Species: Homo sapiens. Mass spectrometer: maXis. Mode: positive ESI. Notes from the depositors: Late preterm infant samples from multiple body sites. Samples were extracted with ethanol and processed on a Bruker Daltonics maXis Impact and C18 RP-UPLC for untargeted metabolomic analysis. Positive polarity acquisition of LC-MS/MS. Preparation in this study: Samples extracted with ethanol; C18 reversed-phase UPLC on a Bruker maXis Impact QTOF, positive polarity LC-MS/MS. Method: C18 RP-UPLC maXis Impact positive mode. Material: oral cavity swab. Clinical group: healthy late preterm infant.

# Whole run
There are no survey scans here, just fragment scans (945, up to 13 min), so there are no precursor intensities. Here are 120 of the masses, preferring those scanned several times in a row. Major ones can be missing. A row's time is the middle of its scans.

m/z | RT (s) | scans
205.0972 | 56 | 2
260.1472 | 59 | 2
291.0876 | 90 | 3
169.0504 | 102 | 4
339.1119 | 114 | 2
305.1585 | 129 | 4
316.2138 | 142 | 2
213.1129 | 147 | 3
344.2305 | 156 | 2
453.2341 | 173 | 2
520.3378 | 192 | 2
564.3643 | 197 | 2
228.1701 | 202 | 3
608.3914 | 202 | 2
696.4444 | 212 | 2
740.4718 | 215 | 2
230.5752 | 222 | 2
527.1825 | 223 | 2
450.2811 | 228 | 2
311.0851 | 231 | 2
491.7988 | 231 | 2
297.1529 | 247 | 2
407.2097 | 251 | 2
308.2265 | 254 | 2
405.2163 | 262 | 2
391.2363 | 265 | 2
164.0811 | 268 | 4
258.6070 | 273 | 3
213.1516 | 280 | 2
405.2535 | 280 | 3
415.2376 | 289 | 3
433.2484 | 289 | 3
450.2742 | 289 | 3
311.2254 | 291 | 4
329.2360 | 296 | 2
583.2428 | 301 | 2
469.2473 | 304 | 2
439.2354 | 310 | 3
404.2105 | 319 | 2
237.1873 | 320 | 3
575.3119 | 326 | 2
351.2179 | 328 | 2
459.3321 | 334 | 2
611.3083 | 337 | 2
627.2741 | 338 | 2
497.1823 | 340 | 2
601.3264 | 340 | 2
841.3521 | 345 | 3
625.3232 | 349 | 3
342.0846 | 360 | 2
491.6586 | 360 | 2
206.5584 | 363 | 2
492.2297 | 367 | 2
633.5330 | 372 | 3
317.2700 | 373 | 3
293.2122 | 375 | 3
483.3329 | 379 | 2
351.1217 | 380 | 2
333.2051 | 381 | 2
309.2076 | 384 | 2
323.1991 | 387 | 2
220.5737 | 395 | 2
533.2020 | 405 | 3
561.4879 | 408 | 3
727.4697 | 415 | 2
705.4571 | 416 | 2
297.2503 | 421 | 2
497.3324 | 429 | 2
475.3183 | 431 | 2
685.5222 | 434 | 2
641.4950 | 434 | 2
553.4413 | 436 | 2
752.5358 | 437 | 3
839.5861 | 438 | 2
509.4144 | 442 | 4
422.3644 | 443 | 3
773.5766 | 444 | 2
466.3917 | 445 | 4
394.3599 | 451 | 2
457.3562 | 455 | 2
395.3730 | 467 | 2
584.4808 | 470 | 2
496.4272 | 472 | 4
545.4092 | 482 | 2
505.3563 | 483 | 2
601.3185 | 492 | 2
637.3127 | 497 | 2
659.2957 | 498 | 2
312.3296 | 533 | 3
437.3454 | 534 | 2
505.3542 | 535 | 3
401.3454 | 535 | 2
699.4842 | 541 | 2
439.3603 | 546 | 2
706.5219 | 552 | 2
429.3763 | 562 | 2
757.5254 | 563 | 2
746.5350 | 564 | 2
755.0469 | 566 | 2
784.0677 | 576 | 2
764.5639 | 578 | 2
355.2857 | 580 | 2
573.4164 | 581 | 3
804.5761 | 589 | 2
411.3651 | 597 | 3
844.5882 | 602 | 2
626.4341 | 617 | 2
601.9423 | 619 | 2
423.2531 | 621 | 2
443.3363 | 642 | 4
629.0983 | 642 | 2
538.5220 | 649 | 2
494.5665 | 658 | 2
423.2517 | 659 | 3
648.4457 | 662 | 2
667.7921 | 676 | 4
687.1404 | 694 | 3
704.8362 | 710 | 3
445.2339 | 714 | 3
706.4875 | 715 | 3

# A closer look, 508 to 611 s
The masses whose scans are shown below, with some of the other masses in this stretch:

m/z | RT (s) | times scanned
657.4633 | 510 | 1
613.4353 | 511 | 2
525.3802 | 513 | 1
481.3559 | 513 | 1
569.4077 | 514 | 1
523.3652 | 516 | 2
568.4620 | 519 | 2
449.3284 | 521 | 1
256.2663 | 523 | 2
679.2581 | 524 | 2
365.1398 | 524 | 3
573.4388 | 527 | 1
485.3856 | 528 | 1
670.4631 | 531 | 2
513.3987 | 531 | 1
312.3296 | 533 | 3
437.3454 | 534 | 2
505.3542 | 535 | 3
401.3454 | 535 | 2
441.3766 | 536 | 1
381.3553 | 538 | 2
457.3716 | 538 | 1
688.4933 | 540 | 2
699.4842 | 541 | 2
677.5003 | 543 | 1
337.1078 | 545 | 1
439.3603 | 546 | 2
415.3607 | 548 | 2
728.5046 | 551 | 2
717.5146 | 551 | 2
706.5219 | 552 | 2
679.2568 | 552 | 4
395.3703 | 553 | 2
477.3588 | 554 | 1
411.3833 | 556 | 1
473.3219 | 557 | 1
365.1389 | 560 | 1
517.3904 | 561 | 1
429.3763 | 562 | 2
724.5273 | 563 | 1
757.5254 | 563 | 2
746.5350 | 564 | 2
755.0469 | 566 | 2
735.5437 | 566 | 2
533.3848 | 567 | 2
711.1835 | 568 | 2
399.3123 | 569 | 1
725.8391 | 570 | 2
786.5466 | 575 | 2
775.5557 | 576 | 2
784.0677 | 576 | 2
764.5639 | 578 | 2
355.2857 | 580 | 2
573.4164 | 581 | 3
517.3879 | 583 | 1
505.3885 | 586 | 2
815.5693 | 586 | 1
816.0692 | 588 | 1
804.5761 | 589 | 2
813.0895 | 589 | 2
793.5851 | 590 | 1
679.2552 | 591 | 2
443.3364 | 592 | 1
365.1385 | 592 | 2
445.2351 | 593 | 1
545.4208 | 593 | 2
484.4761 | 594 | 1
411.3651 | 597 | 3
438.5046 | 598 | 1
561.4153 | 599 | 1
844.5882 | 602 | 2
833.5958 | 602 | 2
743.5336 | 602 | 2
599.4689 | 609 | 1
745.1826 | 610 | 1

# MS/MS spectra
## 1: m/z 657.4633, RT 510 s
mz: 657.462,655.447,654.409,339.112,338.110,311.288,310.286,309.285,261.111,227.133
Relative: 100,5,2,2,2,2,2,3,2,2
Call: Ion formula probably C34H66NaO10+. This scan alone may not settle the call.

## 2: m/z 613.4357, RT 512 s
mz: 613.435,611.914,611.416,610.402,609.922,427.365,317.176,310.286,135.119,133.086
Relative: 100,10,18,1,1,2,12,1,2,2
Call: Ion formula probably C32H62NaO9+. This ion alone may not settle the call.

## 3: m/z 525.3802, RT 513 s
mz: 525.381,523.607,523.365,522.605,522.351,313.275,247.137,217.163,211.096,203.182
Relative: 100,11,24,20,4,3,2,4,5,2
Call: Ion formula C28H54NaO7+; adduct and structure open. This scan alone may not settle the call.

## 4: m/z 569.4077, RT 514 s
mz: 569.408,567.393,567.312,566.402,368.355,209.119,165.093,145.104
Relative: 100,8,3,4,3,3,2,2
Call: Ion formula C30H58NaO8+; adduct and structure open. This ion alone may not settle the call.

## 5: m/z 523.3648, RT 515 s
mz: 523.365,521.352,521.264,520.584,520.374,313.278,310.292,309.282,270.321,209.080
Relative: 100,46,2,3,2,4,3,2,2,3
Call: Ion formula probably C28H52NaO7+.

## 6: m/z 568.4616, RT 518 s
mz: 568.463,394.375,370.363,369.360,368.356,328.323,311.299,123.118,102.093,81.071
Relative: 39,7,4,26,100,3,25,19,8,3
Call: Ion C33H62NO6+, likely [M+H]+ of C33H61NO6; structure open. (p = 0.88).
Candidates for C33H61NO6 [M+H]+, with the chance of each: 0.22 CCCCCCCCCCCCCCCCCC(=O)OCCN1C(C)(C)CC(OC(=O)CCC(=O)O)CC1(C)C (in silico); 0.78 something else
Peak formulas, by exact mass: 568.463 C33H62NO6+ (precursor); 368.356 C23H46NO2+; 311.299 C20H39O2+; 123.118 C9H15+; 102.093 C5H12NO+

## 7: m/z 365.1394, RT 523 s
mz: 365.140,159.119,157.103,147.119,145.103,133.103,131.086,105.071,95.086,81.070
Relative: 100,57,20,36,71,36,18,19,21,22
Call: Ion formula probably C22H21O5+. (p = 0.64).
Peak formulas, by exact mass: 365.140 C22H21O5+ (precursor); 159.119 C12H15+; 157.103 C12H13+; 147.119 C11H15+; 145.103 C11H13+; 133.103 C10H13+; 131.086 C10H11+; 105.071 C8H9+; 95.086 C7H11+; 81.070 C6H9+

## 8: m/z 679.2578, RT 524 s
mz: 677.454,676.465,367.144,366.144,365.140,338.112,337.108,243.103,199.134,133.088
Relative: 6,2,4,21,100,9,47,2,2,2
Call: Tentative formulas, best first: C40H39O10+ 0.31.

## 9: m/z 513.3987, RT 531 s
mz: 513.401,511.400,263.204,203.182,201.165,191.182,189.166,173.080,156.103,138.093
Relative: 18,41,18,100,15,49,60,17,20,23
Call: Ion formula probably C33H53O4+. (p = 0.78). Class: Prenol lipids.
Peak formulas, by exact mass: 513.401 C33H53O4+ (precursor); 263.204 C17H27O2+; 203.182 C15H23+; 201.165 C15H21+; 191.182 C14H23+; 189.166 C14H21+; 173.080 C8H13O4+

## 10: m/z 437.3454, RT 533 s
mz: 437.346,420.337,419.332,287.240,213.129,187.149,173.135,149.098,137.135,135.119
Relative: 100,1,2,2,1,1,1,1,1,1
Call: Ion formula probably C30H45O2+. (p = 0.52).
Peak formulas, by exact mass: 437.346 C30H45O2+ (precursor); 419.332 C30H43O+ (H2O lost); 287.240 C20H31O+; 213.129 C15H17O+; 187.149 C14H19+; 173.135 C13H17+; 149.098 C10H13O+; 137.135 C10H17+; 135.119 C10H15+

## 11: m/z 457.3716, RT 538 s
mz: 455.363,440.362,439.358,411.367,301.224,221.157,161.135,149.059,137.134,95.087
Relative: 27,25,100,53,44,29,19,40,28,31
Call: Ion formula C30H49O3+; adduct and structure open. (p = 1.00). Class: Prenol lipids.
Candidates for C30H48O3 [M+H]+, with the chance of each: 0.04 Oleanolic acid, CC1(C)CCC2(C(=O)O)CCC3(C)C(=CCC4C5(C)CCC(O)C(C)(C)C5CCC43C)C2C1; 0.03 Beta-Boswellic acid, CC1CCC2(C)CCC3(C)C(=CCC4C5(C)CCC(O)C(C)(C(=O)O)C5CCC43C)C2C1C; 0.03 Betulinic Acid, C=C(C)C1CCC2(C(=O)O)CCC3(C)C(CCC4C5(C)CCC(O)C(C)(C)C5CCC43C)C12; 0.90 something else
Peak formulas, by exact mass: 439.358 C30H47O2+ (H2O lost); 411.367 C29H47O+ (CH2O2 lost); 221.157 C14H21O2+; 149.059 C9H9O2+; 137.134 C10H17+; 95.087 C7H11+

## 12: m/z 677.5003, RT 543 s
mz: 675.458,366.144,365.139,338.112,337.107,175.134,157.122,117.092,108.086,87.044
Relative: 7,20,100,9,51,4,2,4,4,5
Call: By mass alone: 87.044 C4H7O2+. Tentative formulas, best first: C38H70NaO8+ 0.10.

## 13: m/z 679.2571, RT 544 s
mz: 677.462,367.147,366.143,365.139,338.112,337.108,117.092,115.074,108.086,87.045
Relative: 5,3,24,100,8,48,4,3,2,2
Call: Tentative formulas, best first: C40H39O10+ 0.13.

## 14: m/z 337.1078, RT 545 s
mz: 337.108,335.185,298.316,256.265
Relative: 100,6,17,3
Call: Ion formula probably C18H18NaO5+. This scan alone may not settle the call.

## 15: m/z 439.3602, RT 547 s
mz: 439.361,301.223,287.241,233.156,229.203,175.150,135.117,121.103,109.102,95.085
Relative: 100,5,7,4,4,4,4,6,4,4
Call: Ion C30H47O2+, likely [M+H]+ of C30H46O2; structure open. (p = 0.82).
Peak formulas, by exact mass: 439.361 C30H47O2+ (precursor); 287.241 C20H31O+; 233.156 C15H21O2+; 175.150 C13H19+; 135.117 C10H15+; 121.103 C9H13+; 109.102 C8H13+; 95.085 C7H11+

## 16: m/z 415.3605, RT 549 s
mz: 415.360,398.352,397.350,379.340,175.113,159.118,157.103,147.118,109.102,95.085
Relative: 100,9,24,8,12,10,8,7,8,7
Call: Ion C28H47O2+, likely [M+H]+ of C28H46O2; structure open. This scan alone may not settle the call. (p = 0.77).
Candidates for C28H46O2 [M+H]+, with the chance of each: 0.16 CC(C)C(C)CCC(C)C1CCC2C3C(C=O)=C4CC(O)CCC4(C)C3CCC12C; 0.09 CCC(CCCC1CCC2C3C(=O)C=C4CC(O)CCC4(C)C3CCC12C)C(C)C; 0.07 CC(CCCC(C)(C)C)C1CCC2C3C(=O)C=C4CC(O)CCC4(C)C3CCC12C; 0.06 7-Ketocampesterol, CC(C)C(C)CCC(C)C1CCC2C3C(=O)C=C4CC(O)CCC4(C)C3CCC12C; 0.04 C=C1C(O)CC(=CC=C2CCCC3(C)C2CCC3C(C)CCCC(C)(C)C)CC1O; 0.58 something else
Peak formulas, by exact mass: 415.360 C28H47O2+ (precursor); 397.350 C28H45O+ (H2O lost); 379.340 C28H43+ (2 H2O lost); 175.113 C12H15O+; 159.118 C12H15+; 157.103 C12H13+; 147.118 C11H15+; 109.102 C8H13+; 95.085 C7H11+

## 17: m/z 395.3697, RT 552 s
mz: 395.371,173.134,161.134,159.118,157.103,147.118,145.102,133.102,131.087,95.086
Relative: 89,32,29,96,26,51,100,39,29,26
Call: Ion formula probably C29H47+. (p = 0.88). Class: Steroids and steroid derivatives.
Candidates, with the chance of each: 0.19 Ikshusterol, CCC(CCC(C)C1CCC2C3C(O)C=C4CC(O)CCC4(C)C3CCC12C)C(C)C as [M+H-2H2O]+; 0.04 Stigmast-4-ene-3,6-diol, CCC(CCC(C)C1CCC2C3CC(O)C4=CC(O)CCC4(C)C3CCC12C)C(C)C as [M+H-2H2O]+; 0.04 CCC(CCC(C)C1CCC2C3C=CC4=CC=CCC4(C)C3CCC12C)C(C)C as [M+H]+; 0.73 something else
Peak formulas, by exact mass: 395.371 C29H47+ (precursor); 173.134 C13H17+; 161.134 C12H17+; 159.118 C12H15+; 157.103 C12H13+; 147.118 C11H15+; 145.102 C11H13+; 133.102 C10H13+; 131.087 C10H11+; 95.086 C7H11+

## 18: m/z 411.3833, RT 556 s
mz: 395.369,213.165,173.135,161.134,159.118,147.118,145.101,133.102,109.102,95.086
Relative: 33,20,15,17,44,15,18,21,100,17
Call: Ion C26H51O3+, likely [M+H]+ of C26H50O3; structure open. This scan alone may not settle the call. (p = 0.86).
Peak formulas, by exact mass: 173.135 C13H17+; 161.134 C12H17+; 159.118 C12H15+; 147.118 C11H15+; 145.101 C11H13+; 133.102 C10H13+; 109.102 C8H13+; 95.086 C7H11+

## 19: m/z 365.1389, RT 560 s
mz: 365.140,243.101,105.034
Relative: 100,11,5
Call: Ion formula probably C20H22NaO5+. (p = 0.63).
Candidates for C20H22O5 [M+Na]+, with the chance of each: 0.29 Di(propylene glycol) dibenzoate, CC(COCC(C)OC(=O)c1ccccc1)OC(=O)c1ccccc1; 0.09 2-(2-benzoyloxypropoxy)propyl benzoate, CC(COC(=O)c1ccccc1)OCC(C)OC(=O)c1ccccc1; 0.06 3-(3-benzoyloxypropoxy)propyl benzoate, O=C(OCCCOCCCOC(=O)c1ccccc1)c1ccccc1; 0.05 [2-(benzoyloxymethyl)-2-(hydroxymethyl)butyl] benzoate, CCC(CO)(COC(=O)c1ccccc1)COC(=O)c1ccccc1; 0.51 something else
Peak formulas, by exact mass: 365.140 C20H22NaO5+ (precursor); 105.034 C7H5O+

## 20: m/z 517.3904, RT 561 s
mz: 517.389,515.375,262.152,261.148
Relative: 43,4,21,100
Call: Ion C30H54NaO5+, likely [M+Na]+ of C30H54O5; structure open. (p = 0.99)

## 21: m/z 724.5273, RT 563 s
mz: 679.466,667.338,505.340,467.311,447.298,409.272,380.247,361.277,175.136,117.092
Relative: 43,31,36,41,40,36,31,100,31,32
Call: Probably PE O-36:5, C41H74NO7P, as [M+H]+. This scan alone may not settle the call. (p = 0.71).
Peak formulas, by exact mass: 679.466 C39H68O7P+ (C2H7N lost); 467.311 C23H48O7P+; 409.272 C20H42O6P+; 361.277 C23H37O3+; 117.092 C6H13O2+

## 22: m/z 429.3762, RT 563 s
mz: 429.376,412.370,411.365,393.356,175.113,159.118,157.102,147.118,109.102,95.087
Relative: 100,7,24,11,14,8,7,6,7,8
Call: [M+H]+ of C29H48O2; a weak lead is CCC(CCC(C)C1CCC2C3C(=O)C=C4CC(O)CCC4(C)C3CCC12C)C(C)C or something close to it. (p = 0.51). Class: Steroids and steroid derivatives.
Candidates for C29H48O2 [M+H]+, with the chance of each: 0.24 CCC(CCC(C)C1CCC2C3C(=O)C=C4CC(O)CCC4(C)C3CCC12C)C(C)C; 0.10 6alpha-hydroxystigmast-4-en-3-one, CCC(CCC(C)C1CCC2C3CC(O)C4=CC(=O)CCC4(C)C3CCC12C)C(C)C; 0.05 CCC(CCC(C)C1CCC2C3C(C=O)=C4CC(O)CCC4(C)C3CCC12C)C(C)C; 0.61 something else
Peak formulas, by exact mass: 429.376 C29H49O2+ (precursor); 411.365 C29H47O+ (H2O lost); 393.356 C29H45+ (2 H2O lost); 175.113 C12H15O+; 159.118 C12H15+; 157.102 C12H13+; 147.118 C11H15+; 109.102 C8H13+; 95.087 C7H11+

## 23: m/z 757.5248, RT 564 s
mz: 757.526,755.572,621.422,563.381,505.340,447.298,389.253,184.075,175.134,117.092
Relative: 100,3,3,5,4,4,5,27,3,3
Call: Ion formula probably C42H75N2NaO6P+. This ion alone may not settle the call. (p = 0.82).
Peak formulas, by exact mass: 757.526 C42H75N2NaO6P+ (precursor); 175.134 C9H19O3+; 117.092 C6H13O2+

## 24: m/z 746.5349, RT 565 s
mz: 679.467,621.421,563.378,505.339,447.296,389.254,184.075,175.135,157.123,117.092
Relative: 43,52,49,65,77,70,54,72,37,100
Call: Tentative formulas, best first: C40H77NO9P+ 0.30.

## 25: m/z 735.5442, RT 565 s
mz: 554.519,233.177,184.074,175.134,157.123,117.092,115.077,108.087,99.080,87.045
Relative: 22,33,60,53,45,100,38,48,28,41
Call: Ion formula probably C42H76N2O6P+. This scan alone may not settle the call. (p = 0.86).
Peak formulas, by exact mass: 184.074 C5H15NO4P+; 175.134 C9H19O3+; 157.123 C9H17O2+; 117.092 C6H13O2+; 115.077 C6H11O2+; 99.080 C6H11O+; 87.045 C4H7O2+

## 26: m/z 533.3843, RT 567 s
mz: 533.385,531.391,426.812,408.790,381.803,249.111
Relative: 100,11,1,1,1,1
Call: Ion formula probably C30H54NaO6+. This ion alone may not settle the call.

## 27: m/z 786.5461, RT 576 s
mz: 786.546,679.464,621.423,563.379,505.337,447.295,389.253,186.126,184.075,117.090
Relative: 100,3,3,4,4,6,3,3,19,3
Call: Ion formula probably C44H78NNaO7P+. This ion alone may not settle the call. (p = 0.76).
Peak formulas, by exact mass: 786.546 C44H78NNaO7P+ (precursor); 186.126 C11H17NNa+; 117.090 C6H13O2+

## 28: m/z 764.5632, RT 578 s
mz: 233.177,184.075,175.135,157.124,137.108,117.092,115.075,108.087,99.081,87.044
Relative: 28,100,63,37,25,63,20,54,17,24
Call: [M+H]+ of PC O-36:6, C44H78NO7P (rule-based lipid annotation). Only the total of carbons and double bonds is known.
Peak formulas, by exact mass: 233.177 C12H25O4+; 175.135 C9H19O3+; 157.124 C9H17O2+; 117.092 C6H13O2+; 115.075 C6H11O2+; 99.081 C6H11O+; 87.044 C4H7O2+

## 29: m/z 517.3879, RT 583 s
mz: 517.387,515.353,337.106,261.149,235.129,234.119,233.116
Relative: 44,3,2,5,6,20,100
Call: Ion C30H54NaO5+, likely [M+Na]+ of C30H54O5; structure open. (p = 0.88)

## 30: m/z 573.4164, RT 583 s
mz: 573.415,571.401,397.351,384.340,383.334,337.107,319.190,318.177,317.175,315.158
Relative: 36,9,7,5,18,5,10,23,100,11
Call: Ion C33H58NaO6+, likely [M+Na]+ of C33H58O6; structure open. (p = 0.77).
Peak formulas, by exact mass: 573.415 C33H58NaO6+ (precursor); 397.351 C28H45O+; 317.175 C17H26NaO4+

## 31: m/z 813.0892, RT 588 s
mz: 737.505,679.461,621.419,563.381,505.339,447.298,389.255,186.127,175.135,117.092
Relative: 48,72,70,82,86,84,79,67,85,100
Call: Unassigned.

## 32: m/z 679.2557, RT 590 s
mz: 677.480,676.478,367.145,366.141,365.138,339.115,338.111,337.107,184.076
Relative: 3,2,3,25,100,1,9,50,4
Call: Tentative formulas, best first: C40H39O10+ 0.15.

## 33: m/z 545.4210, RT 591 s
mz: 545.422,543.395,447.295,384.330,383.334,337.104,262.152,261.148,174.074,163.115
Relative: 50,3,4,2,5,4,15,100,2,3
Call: Ion C32H58NaO5+, likely [M+Na]+ of C32H58O5; structure open. (p = 0.86).
Candidates for C32H58O5 [M+Na]+, with the chance of each: 0.04 CCCCCCCCCCCCCCCCCC(=O)OC1CCC(C)C23OC(C)C(CC(O)C12C)C3O (in silico); 0.03 CCCCCCCCCCCCCCCCCC(=O)OC1CCC(O)C2CC(=O)OC(C)CCCCC12 (in silico); 0.03 CCCCCCCCCCCCCCCCCOC1OC2OC3(C)CCC4C(C)CCC(C1C)C24OO3 (in silico); 0.90 something else
Peak formulas, by exact mass: 545.422 C32H58NaO5+ (precursor); 383.334 C25H44NaO+

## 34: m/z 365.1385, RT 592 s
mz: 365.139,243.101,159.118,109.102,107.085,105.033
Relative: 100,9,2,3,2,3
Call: Ion formula probably C20H22NaO5+. This scan alone may not settle the call. (p = 0.86).
Peak formulas, by exact mass: 365.139 C20H22NaO5+ (precursor); 159.118 C12H15+; 109.102 C8H13+

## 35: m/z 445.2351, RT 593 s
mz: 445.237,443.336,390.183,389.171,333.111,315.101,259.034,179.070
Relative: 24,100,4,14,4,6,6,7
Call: Ion formula probably C20H39NaO7P+. Much of the strong signal is not assigned to this ion.

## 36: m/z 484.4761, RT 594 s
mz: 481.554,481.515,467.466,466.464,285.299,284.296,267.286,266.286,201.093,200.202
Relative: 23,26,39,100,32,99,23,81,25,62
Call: Level 3: C30H61NO3 | [M+H]+ | Cer 30:0;O2 or isomer. Only the total of carbons and double bonds is known. (ceramide).
Peak formulas, by exact mass: 466.464 C30H60NO2+ (H2O lost); 284.296 C18H38NO+; 266.286 C18H36N+; 200.202 C12H26NO+

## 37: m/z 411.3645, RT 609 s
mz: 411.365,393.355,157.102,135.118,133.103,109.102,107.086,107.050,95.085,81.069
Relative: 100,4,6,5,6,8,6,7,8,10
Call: Ion formula probably C29H47O+. Possibly formed in the source. (p = 0.79).
Peak formulas, by exact mass: 411.365 C29H47O+ (precursor); 393.355 C29H45+ (H2O lost); 157.102 C12H13+; 135.118 C10H15+; 133.103 C10H13+; 109.102 C8H13+; 107.086 C8H11+; 107.050 C7H7O+; 95.085 C7H11+; 81.069 C6H9+

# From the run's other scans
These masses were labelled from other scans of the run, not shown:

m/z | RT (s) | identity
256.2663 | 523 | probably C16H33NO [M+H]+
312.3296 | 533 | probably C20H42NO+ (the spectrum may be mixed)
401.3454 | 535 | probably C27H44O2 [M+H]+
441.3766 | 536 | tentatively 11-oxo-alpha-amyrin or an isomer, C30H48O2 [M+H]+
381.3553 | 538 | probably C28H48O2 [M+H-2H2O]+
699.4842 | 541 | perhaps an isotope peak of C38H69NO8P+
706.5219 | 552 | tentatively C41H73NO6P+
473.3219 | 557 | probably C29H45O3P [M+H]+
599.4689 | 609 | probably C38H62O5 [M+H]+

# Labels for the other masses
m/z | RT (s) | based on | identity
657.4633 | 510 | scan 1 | tentatively C34H66NaO10+, in a PEG-type series, so probably a contaminant
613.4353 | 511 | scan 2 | tentatively C32H62NaO9+, in a PEG-type series, so probably a contaminant
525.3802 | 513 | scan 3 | probably C28H54NaO7+, in a PEG-type series, so probably a contaminant
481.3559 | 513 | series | probably an ethoxylated polymer, in a series 44.026 Da apart in neutral mass
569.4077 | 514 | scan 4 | probably C30H58NaO8+, in a PEG-type series, so probably a contaminant
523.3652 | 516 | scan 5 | tentatively C28H52NaO7+
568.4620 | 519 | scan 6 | probably C33H61NO6 [M+H]+
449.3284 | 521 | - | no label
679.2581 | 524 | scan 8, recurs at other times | no label (perhaps background, or a peak's tail)
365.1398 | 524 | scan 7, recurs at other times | tentatively C22H21O5+ (perhaps background, or a peak's tail)
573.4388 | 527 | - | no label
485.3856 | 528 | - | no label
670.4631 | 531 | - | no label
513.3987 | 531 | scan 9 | tentatively C33H53O4+
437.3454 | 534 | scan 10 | tentatively C30H45O2+
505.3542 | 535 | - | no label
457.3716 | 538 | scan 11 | C30H49O3+
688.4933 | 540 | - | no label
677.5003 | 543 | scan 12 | no label
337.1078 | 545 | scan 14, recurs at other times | tentatively C18H18NaO5+ (perhaps background, or a peak's tail)
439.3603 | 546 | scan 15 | probably C30H46O2 [M+H]+
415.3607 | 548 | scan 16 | probably C28H46O2 [M+H]+
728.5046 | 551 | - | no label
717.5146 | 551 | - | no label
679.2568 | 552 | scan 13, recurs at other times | no label (perhaps background, or a peak's tail)
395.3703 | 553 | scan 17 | tentatively C29H47+
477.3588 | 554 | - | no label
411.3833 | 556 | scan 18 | probably C26H50O3 [M+H]+
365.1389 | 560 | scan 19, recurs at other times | tentatively C20H22NaO5+ (perhaps background, or a peak's tail)
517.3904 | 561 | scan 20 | probably C30H54O5 [M+Na]+
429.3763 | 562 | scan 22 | tentatively CCC(CCC(C)C1CCC2C3C(=O)C=C4CC(O)CCC4(C)C3CCC12C)C(C)C or an isomer, C29H48O2 [M+H]+
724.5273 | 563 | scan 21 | likely PE O-36:5, C41H74NO7P [M+H]+
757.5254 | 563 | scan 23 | tentatively C42H75N2NaO6P+
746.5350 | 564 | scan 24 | no label
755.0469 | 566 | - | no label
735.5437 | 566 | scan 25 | tentatively C42H76N2O6P+
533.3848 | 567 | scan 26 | tentatively C30H54NaO6+
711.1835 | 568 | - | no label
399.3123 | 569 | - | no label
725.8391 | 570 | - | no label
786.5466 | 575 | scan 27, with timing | probably [M+Na]+ of the molecule that gives 764.5639 (PC O-36:6)
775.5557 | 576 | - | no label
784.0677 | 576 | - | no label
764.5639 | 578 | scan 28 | PC O-36:6, C44H78NO7P [M+H]+
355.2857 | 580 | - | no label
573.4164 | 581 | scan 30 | probably C33H58O6 [M+Na]+
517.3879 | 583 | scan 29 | probably C30H54O5 [M+Na]+
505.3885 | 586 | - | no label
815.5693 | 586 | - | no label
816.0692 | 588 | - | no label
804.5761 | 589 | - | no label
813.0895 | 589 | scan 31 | no label
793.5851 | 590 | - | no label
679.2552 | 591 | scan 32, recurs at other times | no label (perhaps background, or a peak's tail)
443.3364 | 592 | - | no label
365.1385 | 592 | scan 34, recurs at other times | tentatively C20H22NaO5+ (perhaps background, or a peak's tail)
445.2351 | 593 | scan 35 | tentatively C20H39NaO7P+ (the spectrum may be mixed)
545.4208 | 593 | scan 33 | probably C32H58O5 [M+Na]+
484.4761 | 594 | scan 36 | tentatively Cer 30:0;O2 or an isomer, C30H61NO3 [M+H]+
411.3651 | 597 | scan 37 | tentatively C29H47O+
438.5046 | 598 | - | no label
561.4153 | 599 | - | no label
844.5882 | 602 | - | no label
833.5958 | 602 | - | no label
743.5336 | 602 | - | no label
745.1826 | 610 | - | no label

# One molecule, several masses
- At 578 s, 2 masses probably come from one molecule, PC O-36:6 (C44H78NO7P): 764.5639 [M+H]+ and 786.5466 [M+Na]+.